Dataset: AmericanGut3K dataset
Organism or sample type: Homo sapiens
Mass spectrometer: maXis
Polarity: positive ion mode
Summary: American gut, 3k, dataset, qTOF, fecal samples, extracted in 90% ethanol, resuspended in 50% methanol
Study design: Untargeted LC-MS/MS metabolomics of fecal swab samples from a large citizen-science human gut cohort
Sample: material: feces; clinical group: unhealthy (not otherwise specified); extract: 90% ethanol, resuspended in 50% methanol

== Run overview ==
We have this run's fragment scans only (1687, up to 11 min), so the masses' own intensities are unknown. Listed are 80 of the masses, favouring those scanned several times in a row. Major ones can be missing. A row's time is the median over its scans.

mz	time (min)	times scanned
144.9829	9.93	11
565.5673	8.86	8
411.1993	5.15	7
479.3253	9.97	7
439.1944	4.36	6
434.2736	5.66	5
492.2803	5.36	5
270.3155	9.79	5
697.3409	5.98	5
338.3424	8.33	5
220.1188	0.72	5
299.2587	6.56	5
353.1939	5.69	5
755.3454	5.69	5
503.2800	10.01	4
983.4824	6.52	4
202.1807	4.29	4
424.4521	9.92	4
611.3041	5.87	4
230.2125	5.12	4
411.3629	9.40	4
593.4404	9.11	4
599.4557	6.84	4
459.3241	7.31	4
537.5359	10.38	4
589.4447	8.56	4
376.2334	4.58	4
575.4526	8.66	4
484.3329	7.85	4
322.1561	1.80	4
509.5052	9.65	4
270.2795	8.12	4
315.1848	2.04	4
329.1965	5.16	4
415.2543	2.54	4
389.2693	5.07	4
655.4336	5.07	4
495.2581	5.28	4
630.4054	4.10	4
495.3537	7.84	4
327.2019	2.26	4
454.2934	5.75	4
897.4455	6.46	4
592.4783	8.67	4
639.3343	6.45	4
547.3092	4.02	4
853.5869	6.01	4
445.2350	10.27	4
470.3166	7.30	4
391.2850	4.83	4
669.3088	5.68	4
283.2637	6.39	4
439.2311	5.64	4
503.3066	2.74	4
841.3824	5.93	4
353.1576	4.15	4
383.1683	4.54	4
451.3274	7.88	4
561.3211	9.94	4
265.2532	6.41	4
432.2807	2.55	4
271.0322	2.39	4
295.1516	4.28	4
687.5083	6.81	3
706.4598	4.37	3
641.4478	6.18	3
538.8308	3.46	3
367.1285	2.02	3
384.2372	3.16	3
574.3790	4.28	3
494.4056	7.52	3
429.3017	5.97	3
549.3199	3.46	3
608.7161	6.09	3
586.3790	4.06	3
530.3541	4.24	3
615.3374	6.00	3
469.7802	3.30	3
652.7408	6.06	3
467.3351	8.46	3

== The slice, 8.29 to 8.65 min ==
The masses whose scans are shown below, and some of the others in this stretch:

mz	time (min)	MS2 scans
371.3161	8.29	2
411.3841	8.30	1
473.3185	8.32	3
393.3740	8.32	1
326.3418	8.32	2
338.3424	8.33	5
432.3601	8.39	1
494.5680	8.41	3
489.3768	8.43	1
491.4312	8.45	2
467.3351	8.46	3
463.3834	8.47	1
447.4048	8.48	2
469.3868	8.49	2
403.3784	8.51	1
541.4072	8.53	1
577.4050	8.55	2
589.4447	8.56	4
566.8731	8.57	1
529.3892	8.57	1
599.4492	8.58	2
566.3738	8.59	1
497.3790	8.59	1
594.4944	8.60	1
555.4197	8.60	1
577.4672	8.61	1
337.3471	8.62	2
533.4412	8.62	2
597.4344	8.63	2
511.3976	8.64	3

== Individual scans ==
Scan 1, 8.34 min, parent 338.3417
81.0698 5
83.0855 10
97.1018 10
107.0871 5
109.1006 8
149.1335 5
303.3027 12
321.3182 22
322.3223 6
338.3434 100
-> Ion formula C22H44NO+; adduct and structure open. This scan alone may not settle the call.

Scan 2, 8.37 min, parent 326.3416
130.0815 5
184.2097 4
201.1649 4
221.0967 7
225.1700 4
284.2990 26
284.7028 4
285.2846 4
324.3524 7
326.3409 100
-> Ion formula C21H44NO+; adduct and structure open. This scan alone may not settle the call.

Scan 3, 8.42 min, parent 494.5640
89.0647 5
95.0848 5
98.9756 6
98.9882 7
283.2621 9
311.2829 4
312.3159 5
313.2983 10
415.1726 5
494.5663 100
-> Ion formula probably C34H72N+. This scan alone may not settle the call.

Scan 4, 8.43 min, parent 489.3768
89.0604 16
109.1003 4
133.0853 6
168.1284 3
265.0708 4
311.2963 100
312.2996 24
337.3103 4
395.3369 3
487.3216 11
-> Ion formula C27H53O7+; adduct and structure open. This scan alone may not settle the call. Confidence 0.94.
Peak formulas, by exact mass:
109.1003 C8H13+
311.2963 C20H39O2+

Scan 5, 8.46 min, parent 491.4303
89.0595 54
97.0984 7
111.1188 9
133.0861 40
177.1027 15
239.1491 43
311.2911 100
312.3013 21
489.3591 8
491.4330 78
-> Likely formula C28H58O6 ([M+H]+, ion C28H59O6+). Confidence 0.83.
Possible structures for C28H58O6 [M+H]+ (probability):
2-[2-[2-[2-(2-octadecoxyethoxy)ethoxy]ethoxy]ethoxy]ethanol, CCCCCCCCCCCCCCCCCCOCCOCCOCCOCCOCCO, p=0.29
CCCCCCCCCCOCCOCCOCCOCCOCCOCCCCCCCC, p=0.10
CCCCCCCCCCCCOCCOCCOCCOCCOCCOCCCCCC, p=0.07
CCCCCCCCCCCCCOCCOCCOCCOCCOCCOCCCCC, p=0.05
something else, p=0.49
Peak formulas, by exact mass:
239.1491 C10H23O6+
491.4330 C28H59O6+ precursor

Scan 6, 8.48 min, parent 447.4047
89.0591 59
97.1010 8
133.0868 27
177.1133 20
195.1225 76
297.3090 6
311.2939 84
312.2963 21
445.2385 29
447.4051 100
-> Likely formula C26H54O5 ([M+H]+, ion C26H55O5+). This scan alone may not settle the call. Confidence 0.70.
Possible structures for C26H54O5 [M+H]+ (probability):
2-[2-[2-(2-octadecoxyethoxy)ethoxy]ethoxy]ethanol, CCCCCCCCCCCCCCCCCCOCCOCCOCCOCCO, p=0.24
1-[2-[2-[2-(2-octoxyethoxy)ethoxy]ethoxy]ethoxy]decane, CCCCCCCCCCOCCOCCOCCOCCOCCCCCCCC, p=0.03
something else, p=0.73
Peak formulas, by exact mass:
97.1010 C7H13+
195.1225 C8H19O5+
447.4051 C26H55O5+ precursor

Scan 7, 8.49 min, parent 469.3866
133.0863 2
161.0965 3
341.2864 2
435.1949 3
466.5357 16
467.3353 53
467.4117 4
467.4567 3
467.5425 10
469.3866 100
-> Comes out with scan 6, and together they fit one molecule, C26H54O5, as [M+H]+ there and [M+Na]+ here. So this ion is probably C26H54NaO5+.

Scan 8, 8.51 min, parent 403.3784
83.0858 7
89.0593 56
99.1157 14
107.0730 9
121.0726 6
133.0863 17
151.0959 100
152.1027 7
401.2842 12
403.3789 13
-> Likely formula C24H50O4 ([M+H]+, ion C24H51O4+). This scan alone may not settle the call. Confidence 0.91.
Possible structures for C24H50O4 [M+H]+ (probability):
2-[2-(2-octadecoxyethoxy)ethoxy]ethanol, CCCCCCCCCCCCCCCCCCOCCOCCOCCO, p=0.39
1-[2-[2-(2-nonoxyethoxy)ethoxy]ethoxy]nonane, CCCCCCCCCOCCOCCOCCOCCCCCCCCC, p=0.03
something else, p=0.58
Peak formulas, by exact mass:
83.0858 C6H11+
151.0959 C6H15O4+
403.3789 C24H51O4+ precursor

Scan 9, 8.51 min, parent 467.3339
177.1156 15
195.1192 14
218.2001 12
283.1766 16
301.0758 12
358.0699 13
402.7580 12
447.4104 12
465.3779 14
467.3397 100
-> Ion formula probably C27H47O6+. This scan alone may not settle the call.

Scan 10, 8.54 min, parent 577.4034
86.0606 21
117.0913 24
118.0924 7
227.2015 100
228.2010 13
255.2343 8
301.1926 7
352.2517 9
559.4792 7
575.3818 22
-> Fragments with one fitting formula: 86.0606 C4H8NO+.

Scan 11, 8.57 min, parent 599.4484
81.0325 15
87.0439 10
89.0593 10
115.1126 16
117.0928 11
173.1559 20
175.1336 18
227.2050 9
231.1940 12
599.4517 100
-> Ion formula probably C32H64NaO8+. This scan alone may not settle the call.

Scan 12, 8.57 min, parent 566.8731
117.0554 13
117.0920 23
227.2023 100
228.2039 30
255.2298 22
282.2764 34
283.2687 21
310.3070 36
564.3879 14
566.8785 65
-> Fragments with one fitting formula: 117.0920 C6H13O2+, 117.0554 C5H9O3+.

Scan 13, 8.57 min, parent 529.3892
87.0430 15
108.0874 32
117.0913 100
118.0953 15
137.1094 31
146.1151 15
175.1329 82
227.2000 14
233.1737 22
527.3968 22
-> Ion formula probably C33H53O5+. Confidence 0.82.
Peak formulas, by exact mass:
117.0913 C6H13O2+
175.1329 C9H19O3+
227.2000 C14H27O2+
233.1737 C12H25O4+

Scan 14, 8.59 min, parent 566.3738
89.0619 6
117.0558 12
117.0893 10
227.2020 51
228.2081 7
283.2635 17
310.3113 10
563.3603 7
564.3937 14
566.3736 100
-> No annotation.

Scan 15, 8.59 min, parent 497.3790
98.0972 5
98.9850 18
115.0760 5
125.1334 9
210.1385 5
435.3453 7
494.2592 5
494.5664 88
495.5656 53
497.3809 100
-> Fragments with one fitting formula: 125.1334 C9H17+, 115.0760 C6H11O2+, 98.0972 C6H12N+.

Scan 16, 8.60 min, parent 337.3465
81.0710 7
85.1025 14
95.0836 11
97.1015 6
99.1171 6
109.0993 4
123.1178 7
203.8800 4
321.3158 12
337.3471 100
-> Ion formula probably C23H45O+. This scan alone may not settle the call.

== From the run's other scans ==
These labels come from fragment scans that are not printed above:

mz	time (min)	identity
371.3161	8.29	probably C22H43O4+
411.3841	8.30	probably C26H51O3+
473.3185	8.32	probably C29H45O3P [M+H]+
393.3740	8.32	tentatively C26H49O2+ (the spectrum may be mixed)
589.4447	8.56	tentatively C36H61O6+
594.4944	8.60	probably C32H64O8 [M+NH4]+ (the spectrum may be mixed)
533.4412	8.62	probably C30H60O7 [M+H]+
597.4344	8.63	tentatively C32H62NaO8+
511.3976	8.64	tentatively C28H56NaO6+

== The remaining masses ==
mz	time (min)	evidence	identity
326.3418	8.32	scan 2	probably C21H44NO+
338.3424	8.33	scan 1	probably C22H44NO+
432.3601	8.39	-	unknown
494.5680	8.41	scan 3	tentatively C34H72N+
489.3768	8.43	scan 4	probably C27H53O7+
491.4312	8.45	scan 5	probably C28H58O6 [M+H]+
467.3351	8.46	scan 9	tentatively C27H47O6+
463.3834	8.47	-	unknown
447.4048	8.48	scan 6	probably C26H54O5 [M+H]+
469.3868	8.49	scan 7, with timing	probably [M+Na]+ of the molecule that gives 447.4048 (C26H54O5)
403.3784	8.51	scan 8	probably C24H50O4 [M+H]+
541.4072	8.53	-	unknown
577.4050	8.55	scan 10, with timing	probably [M+2Na-H]+ of the molecule that gives 533.4412 (C30H60O7)
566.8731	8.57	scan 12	unknown
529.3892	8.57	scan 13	tentatively C33H53O5+
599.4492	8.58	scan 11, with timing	probably [M+Na]+ of the molecule that gives 594.4944 (C32H64O8)
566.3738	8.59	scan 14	unknown
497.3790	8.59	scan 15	unknown
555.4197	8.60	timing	probably [M+Na]+ of the molecule that gives 533.4412 (C30H60O7)
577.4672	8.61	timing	probably [M+H]+ of the molecule that gives 594.4944 (C32H64O8)
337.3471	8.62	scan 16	tentatively C23H45O+

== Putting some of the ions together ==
- At 8.48 min, 2 masses probably come from one molecule, C26H54O5: 447.4048 [M+H]+ and 469.3868 [M+Na]+.
- At 8.60 min, 3 masses probably come from one molecule, C32H64O8: 594.4944 [M+NH4]+, 577.4672 [M+H]+ and 599.4492 [M+Na]+.
- At 8.62 min, 3 masses probably come from one molecule, C30H60O7: 533.4412 [M+H]+, 555.4197 [M+Na]+ and 577.4050 [M+2Na-H]+.